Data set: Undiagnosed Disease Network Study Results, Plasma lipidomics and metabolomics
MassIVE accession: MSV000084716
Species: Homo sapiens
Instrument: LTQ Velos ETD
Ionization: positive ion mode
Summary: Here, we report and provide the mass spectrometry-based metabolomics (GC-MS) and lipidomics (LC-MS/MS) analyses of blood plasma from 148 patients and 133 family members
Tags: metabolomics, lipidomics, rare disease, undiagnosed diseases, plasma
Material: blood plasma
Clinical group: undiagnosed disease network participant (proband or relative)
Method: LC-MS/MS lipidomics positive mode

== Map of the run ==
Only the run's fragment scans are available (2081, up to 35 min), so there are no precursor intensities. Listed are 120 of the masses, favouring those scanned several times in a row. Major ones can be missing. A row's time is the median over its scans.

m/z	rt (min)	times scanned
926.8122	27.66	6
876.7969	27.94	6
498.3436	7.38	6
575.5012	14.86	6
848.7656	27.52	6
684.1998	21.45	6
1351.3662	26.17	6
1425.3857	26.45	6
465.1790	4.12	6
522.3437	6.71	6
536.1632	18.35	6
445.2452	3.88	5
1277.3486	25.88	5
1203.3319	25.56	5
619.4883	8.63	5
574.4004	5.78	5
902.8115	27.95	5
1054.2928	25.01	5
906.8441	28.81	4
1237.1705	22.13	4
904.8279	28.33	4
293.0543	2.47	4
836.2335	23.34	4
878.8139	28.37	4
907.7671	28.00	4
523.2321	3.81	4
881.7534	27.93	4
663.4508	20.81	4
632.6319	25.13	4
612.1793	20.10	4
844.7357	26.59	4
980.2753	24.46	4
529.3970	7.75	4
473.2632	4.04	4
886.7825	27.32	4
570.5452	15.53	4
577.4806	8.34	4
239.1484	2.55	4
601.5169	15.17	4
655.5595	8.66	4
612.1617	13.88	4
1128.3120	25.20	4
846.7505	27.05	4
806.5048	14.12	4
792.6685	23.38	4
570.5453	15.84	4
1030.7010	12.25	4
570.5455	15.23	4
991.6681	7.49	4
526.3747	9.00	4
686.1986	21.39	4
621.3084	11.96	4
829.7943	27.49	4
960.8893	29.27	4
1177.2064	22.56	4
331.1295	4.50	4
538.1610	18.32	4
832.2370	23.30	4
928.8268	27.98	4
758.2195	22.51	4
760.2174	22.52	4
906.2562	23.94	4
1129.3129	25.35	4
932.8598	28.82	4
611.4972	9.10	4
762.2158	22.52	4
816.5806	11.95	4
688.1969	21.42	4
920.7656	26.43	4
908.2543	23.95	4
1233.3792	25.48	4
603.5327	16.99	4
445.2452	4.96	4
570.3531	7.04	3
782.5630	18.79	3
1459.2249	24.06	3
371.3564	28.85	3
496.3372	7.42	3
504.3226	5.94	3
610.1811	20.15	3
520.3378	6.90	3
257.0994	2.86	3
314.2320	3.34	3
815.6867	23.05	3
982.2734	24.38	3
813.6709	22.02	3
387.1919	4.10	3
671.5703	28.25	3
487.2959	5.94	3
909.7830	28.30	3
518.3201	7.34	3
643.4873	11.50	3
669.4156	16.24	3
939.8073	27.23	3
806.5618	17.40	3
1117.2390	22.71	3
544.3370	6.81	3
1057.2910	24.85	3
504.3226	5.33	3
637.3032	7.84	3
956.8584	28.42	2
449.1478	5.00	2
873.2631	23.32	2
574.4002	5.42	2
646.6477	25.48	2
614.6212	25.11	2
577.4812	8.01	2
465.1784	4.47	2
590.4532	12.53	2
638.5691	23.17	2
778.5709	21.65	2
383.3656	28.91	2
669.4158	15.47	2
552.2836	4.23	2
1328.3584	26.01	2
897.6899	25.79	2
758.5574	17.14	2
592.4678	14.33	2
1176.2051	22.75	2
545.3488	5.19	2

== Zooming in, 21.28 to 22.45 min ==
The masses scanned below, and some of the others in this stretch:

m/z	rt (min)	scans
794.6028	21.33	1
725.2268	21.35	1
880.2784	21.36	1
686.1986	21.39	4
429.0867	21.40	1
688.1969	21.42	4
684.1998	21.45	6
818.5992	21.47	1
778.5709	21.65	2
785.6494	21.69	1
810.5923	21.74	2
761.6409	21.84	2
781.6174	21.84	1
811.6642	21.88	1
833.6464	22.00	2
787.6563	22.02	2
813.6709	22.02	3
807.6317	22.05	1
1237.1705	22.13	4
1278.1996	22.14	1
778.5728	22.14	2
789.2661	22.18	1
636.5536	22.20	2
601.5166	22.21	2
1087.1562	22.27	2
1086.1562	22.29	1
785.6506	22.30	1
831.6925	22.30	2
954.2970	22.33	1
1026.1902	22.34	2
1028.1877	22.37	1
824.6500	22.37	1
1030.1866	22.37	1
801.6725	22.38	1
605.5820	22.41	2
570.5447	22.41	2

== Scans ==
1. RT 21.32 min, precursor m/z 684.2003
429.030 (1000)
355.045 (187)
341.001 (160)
Reads as siloxane background ion. A better scan would help confirm this. Estimated probability 0.93.

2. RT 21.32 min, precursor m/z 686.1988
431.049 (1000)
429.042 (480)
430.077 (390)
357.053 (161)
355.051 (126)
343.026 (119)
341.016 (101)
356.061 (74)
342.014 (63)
Reads as siloxane background ion. A better scan would help confirm this. Estimated probability 0.93.

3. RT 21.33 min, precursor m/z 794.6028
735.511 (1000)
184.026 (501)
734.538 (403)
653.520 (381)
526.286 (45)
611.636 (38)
Ion formula probably C46H85NO7P+. A better scan would help confirm this. Much of the strong signal is not assigned to this ion.

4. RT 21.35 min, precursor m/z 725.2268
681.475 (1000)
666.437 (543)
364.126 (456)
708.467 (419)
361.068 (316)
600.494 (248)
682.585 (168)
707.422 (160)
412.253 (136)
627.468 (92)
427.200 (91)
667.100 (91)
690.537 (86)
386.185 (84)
Ion formula probably C33H41O18+. A better scan would help confirm this. Much of the strong signal is not assigned to this ion.

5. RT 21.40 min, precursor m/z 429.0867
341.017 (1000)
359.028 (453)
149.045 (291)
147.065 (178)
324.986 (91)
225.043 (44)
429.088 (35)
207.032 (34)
Reads as siloxane background ion. Estimated probability 0.95.

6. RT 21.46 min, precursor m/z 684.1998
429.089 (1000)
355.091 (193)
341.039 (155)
Reads as siloxane background ion. Estimated probability 0.95.

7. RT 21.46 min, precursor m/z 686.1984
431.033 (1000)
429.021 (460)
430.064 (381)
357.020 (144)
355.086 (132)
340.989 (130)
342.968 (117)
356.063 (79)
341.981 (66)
Reads as siloxane background ion. A better scan would help confirm this. Estimated probability 0.93.

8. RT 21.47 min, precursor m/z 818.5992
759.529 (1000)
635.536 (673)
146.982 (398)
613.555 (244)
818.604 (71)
C46H86NNaO7P+; most likely C46H86NO7P as [M+Na]+. No structure assigned. Estimated probability 0.99.
Annotated peaks: 818.604 C46H86NNaO7P+ (precursor); 759.529 C43H77NaO7P+ loss of C3H9N; 146.982 C2H5NaO4P+

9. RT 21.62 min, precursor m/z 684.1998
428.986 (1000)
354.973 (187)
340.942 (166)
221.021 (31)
Reads as siloxane background ion. A better scan would help confirm this. Estimated probability 0.93.

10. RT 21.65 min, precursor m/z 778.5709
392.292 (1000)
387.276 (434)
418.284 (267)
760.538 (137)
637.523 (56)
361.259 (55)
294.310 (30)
The ion is C45H81NO7P+. Estimated probability 0.98.
Annotated peaks: 760.538 C45H77O7P+•; 392.292 C20H43NO4P+; 387.276 C24H37NO3+•

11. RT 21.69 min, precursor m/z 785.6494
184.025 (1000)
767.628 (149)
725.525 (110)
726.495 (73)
Ion formula probably C45H90N2O6P+. A better scan would help confirm this.

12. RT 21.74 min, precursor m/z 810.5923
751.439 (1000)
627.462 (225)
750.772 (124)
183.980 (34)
Ion formula probably C44H86NNaO8P+. A better scan would help confirm this. Much of the strong signal is not assigned to this ion.

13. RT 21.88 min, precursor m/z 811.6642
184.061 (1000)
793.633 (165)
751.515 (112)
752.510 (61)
Probably SM 42:3;O2, C47H91N2O6P, as [M+H]+. A better scan would help confirm this. Estimated probability 0.70.
Annotated peaks: 793.633 C47H88NO6P+•

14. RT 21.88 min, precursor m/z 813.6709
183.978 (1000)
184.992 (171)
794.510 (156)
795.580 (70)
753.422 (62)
Ion formula probably C47H92N2O6P+. What was isolated is the M+2 isotope of that ion.

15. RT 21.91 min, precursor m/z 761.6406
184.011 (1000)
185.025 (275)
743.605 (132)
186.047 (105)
Ion formula probably C43H88N2O6P+. What was isolated is the M+2 isotope of that ion.

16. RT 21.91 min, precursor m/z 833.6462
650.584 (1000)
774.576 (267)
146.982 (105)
Probably SM 42:3;O2, C47H91N2O6P, as [M+Na]+. Estimated probability 0.82.
Annotated peaks: 774.576 C44H82NNaO6P+ loss of C3H9N; 146.982 C2H5NaO4P+

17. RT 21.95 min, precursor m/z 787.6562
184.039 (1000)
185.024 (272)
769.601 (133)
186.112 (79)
Ion formula probably C45H90N2O6P+. What was isolated is the M+2 isotope of that ion. Estimated probability 0.52.

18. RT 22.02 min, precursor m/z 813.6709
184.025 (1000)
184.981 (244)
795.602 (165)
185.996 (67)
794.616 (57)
Ion formula probably C47H92N2O6P+. What was isolated is the M+2 isotope of that ion.

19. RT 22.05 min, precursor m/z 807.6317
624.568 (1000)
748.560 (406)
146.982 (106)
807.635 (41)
A weak lead: SM 40:2;O2, C45H89N2O6P, [M+Na]+. Estimated probability 0.51.
Annotated peaks: 807.635 C45H89N2NaO6P+ (precursor); 748.560 C42H80NNaO6P+ loss of C3H9N; 146.982 C2H5NaO4P+

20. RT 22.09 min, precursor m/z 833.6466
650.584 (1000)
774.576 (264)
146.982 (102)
C47H91N2NaO6P+; most likely C47H91N2O6P as [M+Na]+. No structure assigned. Estimated probability 0.82.
Annotated peaks: 774.576 C44H82NNaO6P+ loss of C3H9N; 146.982 C2H5NaO4P+

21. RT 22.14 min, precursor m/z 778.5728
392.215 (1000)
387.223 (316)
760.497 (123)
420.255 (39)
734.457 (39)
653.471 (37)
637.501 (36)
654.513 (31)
The ion is C45H81NO7P+. A better scan would help confirm this.

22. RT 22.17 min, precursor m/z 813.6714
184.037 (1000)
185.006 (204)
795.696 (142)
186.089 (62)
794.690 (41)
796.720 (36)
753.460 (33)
A weak lead: SM 42:3;O2, C47H91N2O6P, [M+H]+. What was isolated is the M+2 isotope of that ion. Estimated probability 0.66.

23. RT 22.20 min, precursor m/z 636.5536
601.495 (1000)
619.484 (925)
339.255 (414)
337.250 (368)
Ion formula probably C39H74NO5+. A better scan would help confirm this. Much of the strong signal is not assigned to this ion.

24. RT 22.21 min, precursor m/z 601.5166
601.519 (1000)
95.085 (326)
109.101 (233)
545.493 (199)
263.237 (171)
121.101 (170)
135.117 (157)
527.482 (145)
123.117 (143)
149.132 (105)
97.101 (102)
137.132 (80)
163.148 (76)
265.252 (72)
Ion formula probably C39H69O4+. Estimated probability 0.85.
Annotated peaks: 601.519 C39H69O4+ (precursor); 545.493 C36H65O3+ loss of C3H4O; 527.482 C36H63O2+ loss of C3H6O2; 265.252 C18H33O+; 263.237 C18H31O+; 163.148 C12H19+; 149.132 C11H17+; 137.132 C10H17+; 135.117 C10H15+; 123.117 C9H15+; 121.101 C9H13+; 109.101 C8H13+; 97.101 C7H13+; 95.085 C7H11+

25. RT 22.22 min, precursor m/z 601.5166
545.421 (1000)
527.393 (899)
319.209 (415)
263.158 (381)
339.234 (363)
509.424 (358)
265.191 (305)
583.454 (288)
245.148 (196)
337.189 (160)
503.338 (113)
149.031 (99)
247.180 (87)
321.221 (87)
Ion formula probably C39H69O4+. A better scan would help confirm this. Much of the strong signal is not assigned to this ion.

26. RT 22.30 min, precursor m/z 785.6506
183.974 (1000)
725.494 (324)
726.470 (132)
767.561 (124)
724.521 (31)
Ion formula probably C45H90N2O6P+.

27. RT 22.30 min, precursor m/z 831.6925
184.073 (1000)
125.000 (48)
C47H96N2O7P+; most likely C47H95N2O7P as [M+H]+. No structure assigned. Estimated probability 0.85.
Annotated peaks: 184.073 C5H15NO4P+; 125.000 C2H6O4P+

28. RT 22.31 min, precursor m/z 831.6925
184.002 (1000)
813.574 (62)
Ion formula probably C47H96N2O7P+. A better scan would help confirm this.

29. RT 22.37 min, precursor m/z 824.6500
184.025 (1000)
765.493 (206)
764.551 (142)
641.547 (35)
Ion formula probably C48H91NO7P+.

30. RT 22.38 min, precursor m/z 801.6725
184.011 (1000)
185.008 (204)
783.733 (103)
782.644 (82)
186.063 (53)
Ion formula probably C46H92N2O6P+. What was isolated is the M+2 isotope of that ion.

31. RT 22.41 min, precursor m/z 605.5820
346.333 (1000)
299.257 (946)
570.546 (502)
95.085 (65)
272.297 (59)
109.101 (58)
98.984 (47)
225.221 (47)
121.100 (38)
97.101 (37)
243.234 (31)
Precursor loses H2O + NH3 to 570.546. Fragments with one fitting formula: 109.101 C8H13+, 95.085 C7H11+. Formula: undetermined. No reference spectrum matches.

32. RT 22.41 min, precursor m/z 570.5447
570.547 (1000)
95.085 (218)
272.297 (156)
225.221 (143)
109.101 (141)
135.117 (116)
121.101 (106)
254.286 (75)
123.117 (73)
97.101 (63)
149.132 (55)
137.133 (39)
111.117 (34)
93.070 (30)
Ion formula probably C35H72NO4+. A better scan would help confirm this. Estimated probability 0.62.
Annotated peaks: 570.547 C35H72NO4+ (precursor); 225.221 C15H29O+; 149.132 C11H17+; 137.133 C10H17+; 135.117 C10H15+; 123.117 C9H15+; 121.101 C9H13+; 111.117 C8H15+; 109.101 C8H13+; 97.101 C7H13+; 95.085 C7H11+; 93.070 C7H9+

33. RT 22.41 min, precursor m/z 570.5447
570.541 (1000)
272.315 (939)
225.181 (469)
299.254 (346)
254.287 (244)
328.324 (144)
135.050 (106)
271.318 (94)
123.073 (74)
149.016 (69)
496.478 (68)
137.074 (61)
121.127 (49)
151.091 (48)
Ion formula probably C35H72NO4+. A better scan would help confirm this. Much of the strong signal is not assigned to this ion.

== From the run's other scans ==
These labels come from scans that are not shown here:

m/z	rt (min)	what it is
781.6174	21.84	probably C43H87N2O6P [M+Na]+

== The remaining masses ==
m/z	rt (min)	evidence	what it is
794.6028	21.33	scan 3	tentatively C46H85NO7P+ (the spectrum may be mixed)
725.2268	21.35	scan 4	tentatively C33H41O18+ (the spectrum may be mixed)
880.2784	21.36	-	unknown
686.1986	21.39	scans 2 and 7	probably a siloxane background ion
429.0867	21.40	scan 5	probably a siloxane background ion
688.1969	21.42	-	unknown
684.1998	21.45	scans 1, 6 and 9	probably a siloxane background ion
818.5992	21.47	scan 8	probably C46H86NO7P [M+Na]+
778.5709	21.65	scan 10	C45H81NO7P+
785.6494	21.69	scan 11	tentatively C45H90N2O6P+
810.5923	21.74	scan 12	tentatively C44H86NNaO8P+ (the spectrum may be mixed)
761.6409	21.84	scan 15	perhaps an isotope peak of C43H88N2O6P+
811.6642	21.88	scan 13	likely SM 42:3;O2, C47H91N2O6P [M+H]+
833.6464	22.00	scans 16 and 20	likely SM 42:3;O2, C47H91N2O6P [M+Na]+
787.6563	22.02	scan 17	perhaps an isotope peak of C45H90N2O6P+
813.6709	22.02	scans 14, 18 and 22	perhaps an isotope peak of C47H92N2O6P+
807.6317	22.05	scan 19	tentatively SM 40:2;O2, C45H89N2O6P [M+Na]+
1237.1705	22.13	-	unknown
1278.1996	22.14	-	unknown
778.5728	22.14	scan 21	probably C45H81NO7P+
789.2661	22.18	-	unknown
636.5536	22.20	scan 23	tentatively C39H74NO5+ (the spectrum may be mixed)
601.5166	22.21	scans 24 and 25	tentatively C39H69O4+
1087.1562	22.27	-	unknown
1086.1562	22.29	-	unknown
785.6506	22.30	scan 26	tentatively C45H90N2O6P+
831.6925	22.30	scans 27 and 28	probably C47H95N2O7P [M+H]+
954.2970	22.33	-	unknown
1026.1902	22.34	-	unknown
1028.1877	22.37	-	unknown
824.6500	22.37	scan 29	tentatively C48H91NO7P+
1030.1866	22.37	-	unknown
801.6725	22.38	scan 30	perhaps an isotope peak of C46H92N2O6P+
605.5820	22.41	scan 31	unknown
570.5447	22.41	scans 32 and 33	tentatively C35H72NO4+